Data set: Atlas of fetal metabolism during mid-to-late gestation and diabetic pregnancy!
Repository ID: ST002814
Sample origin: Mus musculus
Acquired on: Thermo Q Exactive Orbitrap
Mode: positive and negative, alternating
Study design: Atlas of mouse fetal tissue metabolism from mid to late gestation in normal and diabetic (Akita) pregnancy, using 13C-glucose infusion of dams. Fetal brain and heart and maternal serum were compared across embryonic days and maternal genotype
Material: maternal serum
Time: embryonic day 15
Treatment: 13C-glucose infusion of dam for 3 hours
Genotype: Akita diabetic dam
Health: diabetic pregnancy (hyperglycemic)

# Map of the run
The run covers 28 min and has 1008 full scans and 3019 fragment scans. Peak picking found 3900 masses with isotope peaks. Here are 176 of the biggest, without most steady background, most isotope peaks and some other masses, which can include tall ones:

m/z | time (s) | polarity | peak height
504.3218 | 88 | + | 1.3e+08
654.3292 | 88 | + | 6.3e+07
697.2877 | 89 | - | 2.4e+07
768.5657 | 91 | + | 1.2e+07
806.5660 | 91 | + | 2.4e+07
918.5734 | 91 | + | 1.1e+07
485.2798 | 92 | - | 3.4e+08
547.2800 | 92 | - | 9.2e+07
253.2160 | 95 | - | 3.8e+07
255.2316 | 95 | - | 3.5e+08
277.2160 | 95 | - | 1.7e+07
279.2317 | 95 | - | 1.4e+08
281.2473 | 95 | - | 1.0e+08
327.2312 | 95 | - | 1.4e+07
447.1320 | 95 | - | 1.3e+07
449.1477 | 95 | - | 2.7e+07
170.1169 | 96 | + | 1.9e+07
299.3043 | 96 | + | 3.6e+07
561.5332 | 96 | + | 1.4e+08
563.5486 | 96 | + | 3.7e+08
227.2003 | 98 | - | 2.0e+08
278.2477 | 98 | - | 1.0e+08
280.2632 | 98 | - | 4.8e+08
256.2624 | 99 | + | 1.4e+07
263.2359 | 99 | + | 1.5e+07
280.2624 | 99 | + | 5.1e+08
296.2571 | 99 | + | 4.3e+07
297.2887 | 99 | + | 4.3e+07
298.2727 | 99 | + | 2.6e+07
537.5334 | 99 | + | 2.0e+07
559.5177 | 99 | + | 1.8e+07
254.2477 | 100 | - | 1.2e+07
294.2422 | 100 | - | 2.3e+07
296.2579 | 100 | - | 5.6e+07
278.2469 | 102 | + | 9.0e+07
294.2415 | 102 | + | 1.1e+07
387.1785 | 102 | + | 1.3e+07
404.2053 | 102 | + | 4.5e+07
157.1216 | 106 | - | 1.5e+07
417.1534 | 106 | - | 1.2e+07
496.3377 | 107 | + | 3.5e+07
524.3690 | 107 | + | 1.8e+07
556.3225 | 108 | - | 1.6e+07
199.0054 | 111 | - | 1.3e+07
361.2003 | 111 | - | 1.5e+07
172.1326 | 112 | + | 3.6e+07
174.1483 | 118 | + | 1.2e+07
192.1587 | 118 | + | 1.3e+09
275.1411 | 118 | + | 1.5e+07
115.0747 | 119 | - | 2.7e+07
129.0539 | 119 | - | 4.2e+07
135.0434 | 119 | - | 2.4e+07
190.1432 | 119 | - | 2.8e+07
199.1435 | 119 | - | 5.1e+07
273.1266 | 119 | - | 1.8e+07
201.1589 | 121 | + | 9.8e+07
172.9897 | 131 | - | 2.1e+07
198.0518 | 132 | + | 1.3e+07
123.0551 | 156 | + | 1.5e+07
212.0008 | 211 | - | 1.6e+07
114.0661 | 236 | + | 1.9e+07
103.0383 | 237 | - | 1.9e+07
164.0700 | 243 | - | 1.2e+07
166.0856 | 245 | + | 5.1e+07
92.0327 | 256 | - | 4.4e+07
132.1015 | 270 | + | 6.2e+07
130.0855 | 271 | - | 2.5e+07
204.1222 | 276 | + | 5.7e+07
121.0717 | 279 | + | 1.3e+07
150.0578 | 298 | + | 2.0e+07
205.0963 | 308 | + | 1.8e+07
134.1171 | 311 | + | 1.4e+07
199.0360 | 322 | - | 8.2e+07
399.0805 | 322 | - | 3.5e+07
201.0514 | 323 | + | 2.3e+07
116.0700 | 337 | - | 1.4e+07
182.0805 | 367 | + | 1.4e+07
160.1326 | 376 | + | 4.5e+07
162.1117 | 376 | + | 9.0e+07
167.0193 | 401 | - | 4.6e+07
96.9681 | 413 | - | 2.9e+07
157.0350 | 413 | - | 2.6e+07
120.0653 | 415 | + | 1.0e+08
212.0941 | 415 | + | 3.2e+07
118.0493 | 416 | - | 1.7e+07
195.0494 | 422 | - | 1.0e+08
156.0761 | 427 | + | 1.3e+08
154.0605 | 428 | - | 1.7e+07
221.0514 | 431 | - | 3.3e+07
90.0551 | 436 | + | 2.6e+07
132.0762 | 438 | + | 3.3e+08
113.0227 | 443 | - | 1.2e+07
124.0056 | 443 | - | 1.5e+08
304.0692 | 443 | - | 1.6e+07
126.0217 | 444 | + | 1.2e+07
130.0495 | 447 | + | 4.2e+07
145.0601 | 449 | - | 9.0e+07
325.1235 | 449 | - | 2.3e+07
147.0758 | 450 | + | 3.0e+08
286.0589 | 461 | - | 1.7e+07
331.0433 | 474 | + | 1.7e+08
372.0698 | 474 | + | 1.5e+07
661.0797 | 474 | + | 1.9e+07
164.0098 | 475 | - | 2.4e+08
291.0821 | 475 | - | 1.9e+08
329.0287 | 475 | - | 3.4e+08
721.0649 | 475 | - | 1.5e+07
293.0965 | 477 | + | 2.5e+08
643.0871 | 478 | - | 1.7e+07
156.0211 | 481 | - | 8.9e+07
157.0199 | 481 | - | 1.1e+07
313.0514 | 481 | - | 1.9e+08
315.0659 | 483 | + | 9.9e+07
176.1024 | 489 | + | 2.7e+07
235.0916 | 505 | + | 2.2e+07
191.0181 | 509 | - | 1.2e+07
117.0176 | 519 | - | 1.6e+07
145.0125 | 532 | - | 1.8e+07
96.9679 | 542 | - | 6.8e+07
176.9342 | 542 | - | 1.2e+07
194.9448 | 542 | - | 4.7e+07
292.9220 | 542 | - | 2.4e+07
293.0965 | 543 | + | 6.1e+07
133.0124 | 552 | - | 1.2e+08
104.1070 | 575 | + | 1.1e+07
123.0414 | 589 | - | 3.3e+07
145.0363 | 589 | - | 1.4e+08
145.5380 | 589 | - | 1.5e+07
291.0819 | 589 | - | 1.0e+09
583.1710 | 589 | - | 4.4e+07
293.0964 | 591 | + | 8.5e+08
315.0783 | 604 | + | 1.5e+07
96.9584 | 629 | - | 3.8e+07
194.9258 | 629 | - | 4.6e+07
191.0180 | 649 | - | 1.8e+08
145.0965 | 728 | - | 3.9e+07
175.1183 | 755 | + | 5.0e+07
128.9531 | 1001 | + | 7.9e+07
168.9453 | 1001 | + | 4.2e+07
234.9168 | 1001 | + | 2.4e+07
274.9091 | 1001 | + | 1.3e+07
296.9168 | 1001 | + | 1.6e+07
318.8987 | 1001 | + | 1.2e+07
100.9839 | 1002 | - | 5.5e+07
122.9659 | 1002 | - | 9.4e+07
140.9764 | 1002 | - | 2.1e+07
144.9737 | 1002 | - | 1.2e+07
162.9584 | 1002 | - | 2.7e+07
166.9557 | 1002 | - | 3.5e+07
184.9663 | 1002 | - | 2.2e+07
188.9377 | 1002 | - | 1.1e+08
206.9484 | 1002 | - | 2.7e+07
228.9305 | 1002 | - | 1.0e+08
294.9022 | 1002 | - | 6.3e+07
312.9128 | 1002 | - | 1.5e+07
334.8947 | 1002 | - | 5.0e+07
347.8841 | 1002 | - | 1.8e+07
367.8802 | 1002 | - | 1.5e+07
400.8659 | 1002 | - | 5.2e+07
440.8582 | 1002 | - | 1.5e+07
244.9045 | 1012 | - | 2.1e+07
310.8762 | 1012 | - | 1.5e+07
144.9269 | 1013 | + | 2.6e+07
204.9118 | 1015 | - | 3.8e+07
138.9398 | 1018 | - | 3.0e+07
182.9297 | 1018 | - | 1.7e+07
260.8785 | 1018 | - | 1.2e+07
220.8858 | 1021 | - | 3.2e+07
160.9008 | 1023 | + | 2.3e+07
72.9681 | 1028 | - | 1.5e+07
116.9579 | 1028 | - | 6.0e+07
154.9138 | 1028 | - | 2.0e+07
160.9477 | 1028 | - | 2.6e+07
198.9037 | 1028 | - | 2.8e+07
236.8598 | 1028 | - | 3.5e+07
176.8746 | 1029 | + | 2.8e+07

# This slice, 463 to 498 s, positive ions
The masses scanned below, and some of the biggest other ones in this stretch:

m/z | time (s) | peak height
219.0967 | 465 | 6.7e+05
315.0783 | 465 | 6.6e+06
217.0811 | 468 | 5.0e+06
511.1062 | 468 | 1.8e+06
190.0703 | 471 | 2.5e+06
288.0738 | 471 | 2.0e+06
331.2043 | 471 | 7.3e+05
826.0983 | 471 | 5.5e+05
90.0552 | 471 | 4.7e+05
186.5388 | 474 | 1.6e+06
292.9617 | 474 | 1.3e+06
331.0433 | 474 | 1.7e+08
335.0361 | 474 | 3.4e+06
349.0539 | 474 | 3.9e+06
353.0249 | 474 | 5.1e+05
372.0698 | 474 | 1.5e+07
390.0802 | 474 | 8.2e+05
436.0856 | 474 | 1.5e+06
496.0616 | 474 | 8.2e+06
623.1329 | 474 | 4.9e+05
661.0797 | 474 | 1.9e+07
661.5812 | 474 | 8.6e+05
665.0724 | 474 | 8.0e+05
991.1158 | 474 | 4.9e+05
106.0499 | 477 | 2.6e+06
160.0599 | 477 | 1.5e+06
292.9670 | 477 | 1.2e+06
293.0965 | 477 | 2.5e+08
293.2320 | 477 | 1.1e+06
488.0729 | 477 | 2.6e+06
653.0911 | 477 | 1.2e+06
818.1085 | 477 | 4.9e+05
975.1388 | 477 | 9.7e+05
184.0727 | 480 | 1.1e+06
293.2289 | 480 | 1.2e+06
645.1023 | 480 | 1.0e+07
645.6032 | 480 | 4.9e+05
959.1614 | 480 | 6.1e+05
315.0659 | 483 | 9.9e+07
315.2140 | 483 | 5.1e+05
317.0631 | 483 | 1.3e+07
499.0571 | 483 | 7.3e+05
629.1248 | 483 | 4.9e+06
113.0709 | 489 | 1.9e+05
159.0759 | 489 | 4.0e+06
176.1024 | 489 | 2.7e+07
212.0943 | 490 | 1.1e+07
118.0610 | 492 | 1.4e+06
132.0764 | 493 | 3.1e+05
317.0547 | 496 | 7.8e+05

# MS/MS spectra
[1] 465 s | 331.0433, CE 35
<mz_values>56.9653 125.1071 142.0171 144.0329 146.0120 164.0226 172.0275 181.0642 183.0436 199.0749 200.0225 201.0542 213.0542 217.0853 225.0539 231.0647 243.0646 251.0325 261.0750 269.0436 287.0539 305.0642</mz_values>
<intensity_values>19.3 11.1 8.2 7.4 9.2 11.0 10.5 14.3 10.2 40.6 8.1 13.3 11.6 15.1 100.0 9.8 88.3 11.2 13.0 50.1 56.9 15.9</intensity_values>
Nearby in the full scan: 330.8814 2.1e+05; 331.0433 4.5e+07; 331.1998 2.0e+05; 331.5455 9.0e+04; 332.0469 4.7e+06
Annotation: Losses from the precursor: CO2 to 287.0539. Small ions: 125.1071 C7H13N2+. Candidate ion formulas, none certain: C10H12N4O7P+, score 0.09.

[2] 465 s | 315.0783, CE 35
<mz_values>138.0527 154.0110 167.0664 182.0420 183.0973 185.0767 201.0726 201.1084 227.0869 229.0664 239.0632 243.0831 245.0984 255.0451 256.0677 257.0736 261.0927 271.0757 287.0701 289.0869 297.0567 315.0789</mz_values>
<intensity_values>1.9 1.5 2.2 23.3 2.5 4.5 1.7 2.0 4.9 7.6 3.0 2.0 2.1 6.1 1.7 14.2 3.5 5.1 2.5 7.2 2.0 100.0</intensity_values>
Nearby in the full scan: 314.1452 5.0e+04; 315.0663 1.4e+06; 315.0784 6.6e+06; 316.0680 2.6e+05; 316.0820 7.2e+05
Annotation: [M+Na]+ of C10H16N2O8, probably EDTA, O=C(O)CN(CCN(CC(=O)O)CC(=O)O)CC(=O)O. Class: Carboxylic acids and derivatives.
Peak assignments: 138.0527 C5H9NNaO2+ (loss of C5H7NO6); 154.0110 C4H5NNaO4+ (loss of C6H11NO4); 167.0664 C4H11N2O5+ (loss of C6H5NaO3); 182.0420 C6H9NNaO4+ (loss of C4H7NO4); 185.0767 C4H13N2O6+ (loss of C6H3NaO2); 227.0869 C6H15N2O7+ (loss of C4HNaO); 229.0664 C5H13N2O8+ (loss of C5H3Na); 239.0632 C8H12N2NaO5+ (loss of C2H4O3); 257.0736 C8H14N2NaO6+ (loss of C2H2O2); 315.0789 C10H16N2NaO8+ precursor
Candidates for C10H16N2O8 [M+Na]+, with the chance of each: EDTA, O=C(O)CN(CCN(CC(=O)O)CC(=O)O)CC(=O)O, p=0.86; not listed, p=0.14

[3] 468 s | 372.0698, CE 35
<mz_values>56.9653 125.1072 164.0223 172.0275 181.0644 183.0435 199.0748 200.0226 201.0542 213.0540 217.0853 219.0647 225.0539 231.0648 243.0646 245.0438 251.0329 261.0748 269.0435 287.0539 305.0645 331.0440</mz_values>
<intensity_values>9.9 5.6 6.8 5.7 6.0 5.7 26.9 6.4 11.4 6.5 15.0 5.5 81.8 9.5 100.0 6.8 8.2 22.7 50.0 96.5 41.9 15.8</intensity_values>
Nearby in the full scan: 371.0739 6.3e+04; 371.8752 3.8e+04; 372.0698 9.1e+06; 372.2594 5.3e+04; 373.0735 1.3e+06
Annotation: Likely calcium adduct ion: CaC12H18N3O8+.

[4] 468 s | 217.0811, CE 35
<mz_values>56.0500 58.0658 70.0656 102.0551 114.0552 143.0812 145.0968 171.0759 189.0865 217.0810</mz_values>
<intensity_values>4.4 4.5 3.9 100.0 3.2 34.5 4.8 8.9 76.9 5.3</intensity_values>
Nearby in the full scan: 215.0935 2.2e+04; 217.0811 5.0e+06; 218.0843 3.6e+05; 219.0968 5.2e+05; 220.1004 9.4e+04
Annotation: Ion C8H13N2O5+, likely [M+H]+ of C8H12N2O5; structure open. Class: Carboxylic acids and derivatives.
Peak assignments: 56.0500 C3H6N+ (loss of C5H7NO5); 58.0658 C3H8N+ (loss of C5H5NO5); 102.0551 C4H8NO2+ (loss of C4H5NO3); 143.0812 C6H11N2O2+ (loss of C2H2O3); 145.0968 C6H13N2O2+ (loss of C2O3); 171.0759 C7H11N2O3+ (loss of CH2O2); 189.0865 C7H13N2O4+ (loss of CO); 217.0810 C8H13N2O5+ precursor
Candidates, with the chance of each: 2-[4-(carboxymethyl)-3-oxopiperazin-1-yl]acetic acid, O=C(O)CN1CCN(CC(=O)O)C(=O)C1 as [M+H]+, p=0.22; Ethylenediaminetriacetic acid, O=C(O)CNCCN(CC(=O)O)CC(=O)O as [M+H-H2O]+, p=0.11; not listed, p=0.67

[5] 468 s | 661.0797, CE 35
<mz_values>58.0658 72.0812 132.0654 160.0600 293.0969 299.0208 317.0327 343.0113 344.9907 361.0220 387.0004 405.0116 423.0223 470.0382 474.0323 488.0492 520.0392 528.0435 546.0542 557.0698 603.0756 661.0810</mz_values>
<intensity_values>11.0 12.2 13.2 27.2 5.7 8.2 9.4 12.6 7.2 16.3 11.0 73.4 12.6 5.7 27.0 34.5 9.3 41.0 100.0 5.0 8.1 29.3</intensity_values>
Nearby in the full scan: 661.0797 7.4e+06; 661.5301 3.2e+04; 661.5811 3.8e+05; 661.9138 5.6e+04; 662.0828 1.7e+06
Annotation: Small ions: 132.0654 C5H10NO3+, 72.0812 C4H10N+, 58.0658 C3H8N+.

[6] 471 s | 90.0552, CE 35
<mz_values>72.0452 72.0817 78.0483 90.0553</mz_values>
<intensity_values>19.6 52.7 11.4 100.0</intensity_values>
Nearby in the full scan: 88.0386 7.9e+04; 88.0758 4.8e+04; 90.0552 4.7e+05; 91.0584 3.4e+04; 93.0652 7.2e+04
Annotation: Composition C3H8NO2+; not identified further. This scan alone may not settle the call.

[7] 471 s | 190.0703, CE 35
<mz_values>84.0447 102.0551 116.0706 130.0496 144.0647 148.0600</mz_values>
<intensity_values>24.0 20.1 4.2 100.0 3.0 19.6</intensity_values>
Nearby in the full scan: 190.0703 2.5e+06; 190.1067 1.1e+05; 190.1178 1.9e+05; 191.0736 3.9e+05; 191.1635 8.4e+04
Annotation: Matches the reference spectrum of N-acetyl-dl-glutamic acid. Formula C7H11NO5, ion [M+H]+, structure CC(O)=NC(CCC(=O)O)C(=O)O. Class: Carboxylic acids and derivatives.
Peak assignments: 84.0447 C4H6NO+ (loss of C3H6O4); 102.0551 C4H8NO2+ (loss of C3H4O3); 130.0496 C5H8NO3+ (*CC(N=C(C)O)C(=O)O); 144.0647 C6H10NO3+ (loss of CH2O2); 148.0600 C5H10NO4+ (loss of C2H2O)

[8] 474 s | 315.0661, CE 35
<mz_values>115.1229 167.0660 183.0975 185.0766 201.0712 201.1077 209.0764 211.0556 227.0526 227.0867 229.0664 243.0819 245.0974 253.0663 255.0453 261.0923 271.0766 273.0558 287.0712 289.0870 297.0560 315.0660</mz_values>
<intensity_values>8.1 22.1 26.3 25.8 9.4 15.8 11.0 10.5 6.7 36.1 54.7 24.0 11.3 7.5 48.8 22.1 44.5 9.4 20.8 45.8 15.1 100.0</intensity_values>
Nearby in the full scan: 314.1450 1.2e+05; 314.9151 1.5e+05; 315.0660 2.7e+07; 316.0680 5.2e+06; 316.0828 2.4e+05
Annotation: Losses from the precursor: CO to 287.0712, CO2 to 271.0766, C2H4O2 to 255.0453, C3H2O3 to 229.0664.

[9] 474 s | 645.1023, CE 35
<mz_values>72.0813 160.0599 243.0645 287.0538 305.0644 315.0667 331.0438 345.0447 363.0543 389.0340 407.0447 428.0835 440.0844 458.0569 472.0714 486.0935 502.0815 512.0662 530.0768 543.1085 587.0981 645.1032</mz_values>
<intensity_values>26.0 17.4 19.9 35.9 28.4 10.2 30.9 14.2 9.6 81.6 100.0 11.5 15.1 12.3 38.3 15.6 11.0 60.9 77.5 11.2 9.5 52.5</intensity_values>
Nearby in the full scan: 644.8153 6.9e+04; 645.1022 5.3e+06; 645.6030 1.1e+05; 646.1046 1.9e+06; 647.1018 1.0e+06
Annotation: Small ions: 72.0813 C4H10N+.

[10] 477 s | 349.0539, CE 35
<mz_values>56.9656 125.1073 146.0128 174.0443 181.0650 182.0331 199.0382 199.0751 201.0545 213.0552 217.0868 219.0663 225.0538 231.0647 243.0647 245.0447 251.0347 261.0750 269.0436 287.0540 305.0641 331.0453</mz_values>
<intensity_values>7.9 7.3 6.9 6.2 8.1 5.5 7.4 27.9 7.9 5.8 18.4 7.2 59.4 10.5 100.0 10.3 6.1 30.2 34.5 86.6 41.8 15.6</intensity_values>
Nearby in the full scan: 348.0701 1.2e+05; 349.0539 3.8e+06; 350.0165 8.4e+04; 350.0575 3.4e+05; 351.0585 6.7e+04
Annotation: Losses from the precursor: H2O to 331.0453, CO2 to 305.0641. Candidate ion formulas, none certain: C16H13O9+, score 0.89. If C16H13O9+: fragments: 331.0453 C16H11O8+, 305.0641 C15H13O7+, 287.0540 C15H11O6+, 269.0436 C15H9O5+, 261.0750 C14H13O5+, 245.0447 C13H9O5+, 243.0647 C14H11O4+, 231.0647 C13H11O4+, 225.0538 C14H9O3+, 219.0663 C12H11O4+, 217.0868 C13H13O3+, 213.0552 C13H9O3+, 201.0545 C12H9O3+, 199.0751 C13H11O2+, 199.0382 C12H7O3+, 181.0650 C13H9O+.

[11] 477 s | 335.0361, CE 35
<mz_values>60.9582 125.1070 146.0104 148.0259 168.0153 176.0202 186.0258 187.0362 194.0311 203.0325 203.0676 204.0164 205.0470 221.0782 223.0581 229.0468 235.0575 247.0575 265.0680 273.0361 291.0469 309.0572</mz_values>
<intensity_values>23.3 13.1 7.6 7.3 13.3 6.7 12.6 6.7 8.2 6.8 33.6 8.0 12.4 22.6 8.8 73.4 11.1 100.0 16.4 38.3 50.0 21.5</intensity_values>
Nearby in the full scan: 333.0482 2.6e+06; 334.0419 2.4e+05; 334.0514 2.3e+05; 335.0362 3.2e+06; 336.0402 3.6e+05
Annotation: Losses from the precursor: CO2 to 291.0469. Small ions: 125.1070 C7H13N2+.

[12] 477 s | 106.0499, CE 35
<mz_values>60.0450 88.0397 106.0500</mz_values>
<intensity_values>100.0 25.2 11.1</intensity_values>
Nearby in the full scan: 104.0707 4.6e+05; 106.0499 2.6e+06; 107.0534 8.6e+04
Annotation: SERINE, NC(CO)C(=O)O; C3H7NO3, [M+H]+. No standard was run. Class: Carboxylic acids and derivatives.
Peak assignments: 60.0450 C2H6NO+ (loss of CH2O2); 88.0397 C3H6NO2+ (loss of H2O); 106.0500 C3H8NO3+ precursor
Candidates for C3H7NO3 [M+H]+, with the chance of each: SERINE, NC(CO)C(=O)O, p=0.92; not listed, p=0.08

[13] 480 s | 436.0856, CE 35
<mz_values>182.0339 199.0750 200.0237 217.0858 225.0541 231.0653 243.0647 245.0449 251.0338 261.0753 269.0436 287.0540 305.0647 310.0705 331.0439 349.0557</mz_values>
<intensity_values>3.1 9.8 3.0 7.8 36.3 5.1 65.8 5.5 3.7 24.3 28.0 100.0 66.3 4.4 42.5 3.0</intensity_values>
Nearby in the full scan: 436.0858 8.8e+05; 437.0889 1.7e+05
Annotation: Candidate ion formulas, none certain: C19H18NO11+, score 0.72. If right, neutral C19H14O11, [M+NH4]+. If C19H18NO11+: assigned product ions: 331.0439 C16H11O8+, 310.0705 C17H12NO5+, 305.0647 C15H13O7+, 287.0540 C15H11O6+, 269.0436 C15H9O5+, 261.0753 C14H13O5+, 245.0449 C13H9O5+, 243.0647 C14H11O4+, 231.0653 C13H11O4+, 225.0541 C14H9O3+, 217.0858 C13H13O3+, 199.0750 C13H11O2+.

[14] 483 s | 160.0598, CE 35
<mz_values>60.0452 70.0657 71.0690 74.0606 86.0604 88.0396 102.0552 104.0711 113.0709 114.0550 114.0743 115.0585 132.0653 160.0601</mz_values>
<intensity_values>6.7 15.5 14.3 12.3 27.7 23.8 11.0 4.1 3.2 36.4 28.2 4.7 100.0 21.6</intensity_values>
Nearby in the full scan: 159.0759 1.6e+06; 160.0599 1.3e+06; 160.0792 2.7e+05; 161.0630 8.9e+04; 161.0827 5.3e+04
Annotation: Composition C6H10NO4+; not identified further. Class: Carboxylic acids and derivatives.
Peak assignments: 60.0452 C2H6NO+ (loss of C4H4O3); 70.0657 C4H8N+ (loss of C2H2O4); 74.0606 C3H8NO+ (loss of C3H2O3); 86.0604 C4H8NO+ (loss of C2H2O3); 88.0396 C3H6NO2+ (loss of C3H4O2); 102.0552 C4H8NO2+ (loss of C2H2O2); 104.0711 C4H10NO2+ (loss of C2O2); 114.0550 C5H8NO2+ (loss of CH2O2); 132.0653 C5H10NO3+ (loss of CO); 160.0601 C6H10NO4+ precursor

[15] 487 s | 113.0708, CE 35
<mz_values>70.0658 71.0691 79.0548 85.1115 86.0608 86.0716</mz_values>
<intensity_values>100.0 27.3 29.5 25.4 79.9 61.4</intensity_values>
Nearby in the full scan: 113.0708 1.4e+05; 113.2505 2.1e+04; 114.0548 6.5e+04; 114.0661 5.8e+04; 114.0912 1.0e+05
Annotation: Composition C5H9N2O+; not identified further.
Peak assignments: 70.0658 C4H8N+ (loss of HNCO); 86.0608 C4H8NO+ (loss of HCN)

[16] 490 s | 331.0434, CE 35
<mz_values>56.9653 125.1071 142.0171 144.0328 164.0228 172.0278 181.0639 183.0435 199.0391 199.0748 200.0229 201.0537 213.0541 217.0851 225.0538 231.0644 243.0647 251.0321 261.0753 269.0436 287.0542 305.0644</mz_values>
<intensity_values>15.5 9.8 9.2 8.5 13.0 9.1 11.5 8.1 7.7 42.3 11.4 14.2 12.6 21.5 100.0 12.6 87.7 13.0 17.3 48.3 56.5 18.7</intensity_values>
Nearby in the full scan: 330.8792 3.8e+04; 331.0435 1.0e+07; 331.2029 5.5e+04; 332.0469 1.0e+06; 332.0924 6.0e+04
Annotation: Losses from the precursor: CO2 to 287.0542. Small ions: 125.1071 C7H13N2+.

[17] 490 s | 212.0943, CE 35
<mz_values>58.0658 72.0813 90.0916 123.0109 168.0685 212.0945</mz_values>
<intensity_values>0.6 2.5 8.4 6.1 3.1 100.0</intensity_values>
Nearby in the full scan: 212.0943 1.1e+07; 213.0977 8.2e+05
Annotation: Composition C7H18NO4S+; not identified further. Class: Organic sulfonic acids and derivatives.
Peak assignments: 58.0658 C3H8N+ (loss of C4H10O4S); 72.0813 C4H10N+ (loss of C3H8O4S); 90.0916 C4H12NO+ (loss of C3H6O3S); 123.0109 C3H7O3S+ (loss of C4H11NO); 168.0685 C5H14NO3S+ (loss of C2H4O); 212.0945 C7H18NO4S+ precursor

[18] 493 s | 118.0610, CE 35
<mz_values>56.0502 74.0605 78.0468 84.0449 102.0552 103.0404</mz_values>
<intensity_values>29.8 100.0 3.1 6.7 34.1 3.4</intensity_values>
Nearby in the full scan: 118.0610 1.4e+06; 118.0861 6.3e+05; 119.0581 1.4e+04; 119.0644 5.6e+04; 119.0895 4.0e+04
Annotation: Ion C3H8N3O2+, likely [M+H]+ of C3H7N3O2; structure open.

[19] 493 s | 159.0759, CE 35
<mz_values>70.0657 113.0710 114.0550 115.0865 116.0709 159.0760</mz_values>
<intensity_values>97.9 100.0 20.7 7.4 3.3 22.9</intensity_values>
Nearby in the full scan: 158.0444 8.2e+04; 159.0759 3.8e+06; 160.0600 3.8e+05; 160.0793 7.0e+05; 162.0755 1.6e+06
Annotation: Composition C6H11N2O3+; not identified further. Class: Carboxylic acids and derivatives.
Peak assignments: 70.0657 C4H8N+ (loss of C2H3NO3); 113.0710 C5H9N2O+ (loss of CH2O2); 114.0550 C5H8NO2+ (loss of CH3NO); 115.0865 C5H11N2O+ (loss of CO2); 159.0760 C6H11N2O3+ precursor

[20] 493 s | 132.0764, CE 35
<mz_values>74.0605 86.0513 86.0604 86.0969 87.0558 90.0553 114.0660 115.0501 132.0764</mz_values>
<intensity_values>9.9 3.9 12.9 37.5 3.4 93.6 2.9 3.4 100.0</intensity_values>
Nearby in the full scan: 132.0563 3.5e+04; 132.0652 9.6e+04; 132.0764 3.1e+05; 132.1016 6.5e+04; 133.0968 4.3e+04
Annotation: [M+H]+ of C4H9N3O2; best candidate, uncertain: Creatine, CN(CC(=O)O)C(=N)N. Class: Carboxylic acids and derivatives.
Peak assignments: 74.0605 C3H8NO+ (loss of CH2N2O); 90.0553 C3H8NO2+ (loss of CH2N2); 132.0764 C4H10N3O2+ precursor
Candidates for C4H9N3O2 [M+H]+, with the chance of each: Creatine, CN(CC(=O)O)C(=N)N, p=0.68; not listed, p=0.32

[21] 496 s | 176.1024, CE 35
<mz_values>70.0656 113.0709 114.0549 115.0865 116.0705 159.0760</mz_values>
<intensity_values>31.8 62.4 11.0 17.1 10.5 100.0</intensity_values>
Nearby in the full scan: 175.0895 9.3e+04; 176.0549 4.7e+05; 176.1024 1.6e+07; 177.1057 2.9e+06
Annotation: Putatively Citrulline (C6H13N3O3, [M+H]+): NC(=O)NCCCC(N)C(=O)O. (Organic acids and derivatives / Carboxylic acids and derivatives).
Peak assignments: 70.0656 C4H8N+ (loss of C2H6N2O3); 113.0709 C5H9N2O+ (loss of CH5NO2); 114.0549 C5H8NO2+ (loss of CH6N2O); 115.0865 C5H11N2O+ (loss of CH3NO2); 116.0705 C5H10NO2+ (*CCCC(N)C(=O)O); 159.0760 C6H11N2O3+ (loss of NH3)

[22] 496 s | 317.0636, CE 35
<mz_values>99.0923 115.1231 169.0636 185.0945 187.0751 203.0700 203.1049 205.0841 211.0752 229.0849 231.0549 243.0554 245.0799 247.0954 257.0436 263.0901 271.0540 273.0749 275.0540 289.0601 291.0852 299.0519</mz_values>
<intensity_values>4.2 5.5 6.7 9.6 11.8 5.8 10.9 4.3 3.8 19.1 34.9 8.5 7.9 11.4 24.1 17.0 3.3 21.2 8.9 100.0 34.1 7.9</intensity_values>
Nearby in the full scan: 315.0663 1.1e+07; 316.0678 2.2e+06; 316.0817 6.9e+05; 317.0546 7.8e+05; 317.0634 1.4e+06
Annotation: Losses from the precursor: CO2 to 273.0749, C2H4O2 to 257.0436. Small ions: 115.1231 C6H15N2+.

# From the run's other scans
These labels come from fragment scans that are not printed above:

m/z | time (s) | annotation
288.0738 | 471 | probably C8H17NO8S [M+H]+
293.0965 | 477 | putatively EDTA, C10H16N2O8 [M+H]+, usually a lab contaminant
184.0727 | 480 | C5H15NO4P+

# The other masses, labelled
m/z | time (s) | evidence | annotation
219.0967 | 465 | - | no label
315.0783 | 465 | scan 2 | likely EDTA, C10H16N2O8 [M+Na]+, usually a lab contaminant
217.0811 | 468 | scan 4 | probably C8H12N2O5 [M+H]+
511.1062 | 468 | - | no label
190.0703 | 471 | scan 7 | putatively N-acetyl-dl-glutamic acid, C7H11NO5 [M+H]+
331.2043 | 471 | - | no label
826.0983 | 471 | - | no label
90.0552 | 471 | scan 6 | probably C3H8NO2+
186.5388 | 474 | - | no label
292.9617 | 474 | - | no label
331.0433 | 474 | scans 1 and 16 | no label
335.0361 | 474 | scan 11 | no label
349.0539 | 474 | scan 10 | no label
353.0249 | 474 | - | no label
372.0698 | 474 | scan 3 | probably a calcium adduct ion
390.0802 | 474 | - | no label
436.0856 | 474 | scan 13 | no label
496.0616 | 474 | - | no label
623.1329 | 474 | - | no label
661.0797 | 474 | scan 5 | no label
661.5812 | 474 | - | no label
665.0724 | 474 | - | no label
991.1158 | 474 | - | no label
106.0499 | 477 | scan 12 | SERINE, C3H7NO3 [M+H]+
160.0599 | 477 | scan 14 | C6H10NO4+
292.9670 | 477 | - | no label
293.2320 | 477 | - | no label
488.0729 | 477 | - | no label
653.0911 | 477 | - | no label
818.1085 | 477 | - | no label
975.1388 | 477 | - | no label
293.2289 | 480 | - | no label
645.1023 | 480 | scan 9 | no label
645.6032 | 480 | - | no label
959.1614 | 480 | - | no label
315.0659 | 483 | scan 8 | no label
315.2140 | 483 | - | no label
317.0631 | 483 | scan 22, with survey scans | probably an isotope peak of 315.0659
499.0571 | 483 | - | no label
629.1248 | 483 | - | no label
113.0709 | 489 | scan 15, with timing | C5H9N2O+, probably an in-source fragment of the molecule that gives 176.1024 (putatively Citrulline)
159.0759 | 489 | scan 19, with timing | probably [M+H-NH3]+ of the molecule that gives 176.1024 (putatively Citrulline)
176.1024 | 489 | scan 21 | putatively Citrulline, C6H13N3O3 [M+H]+
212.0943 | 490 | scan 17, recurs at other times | C7H18NO4S+ (perhaps background, or a peak's tail)
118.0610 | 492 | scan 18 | probably C3H7N3O2 [M+H]+
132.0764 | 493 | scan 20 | tentatively Creatine, C4H9N3O2 [M+H]+
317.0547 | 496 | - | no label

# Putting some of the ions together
- At 489 s, 3 masses probably come from one molecule, putatively Citrulline (C6H13N3O3): 176.1024 [M+H]+, 159.0759 [M+H-NH3]+ and 113.0709 fragment.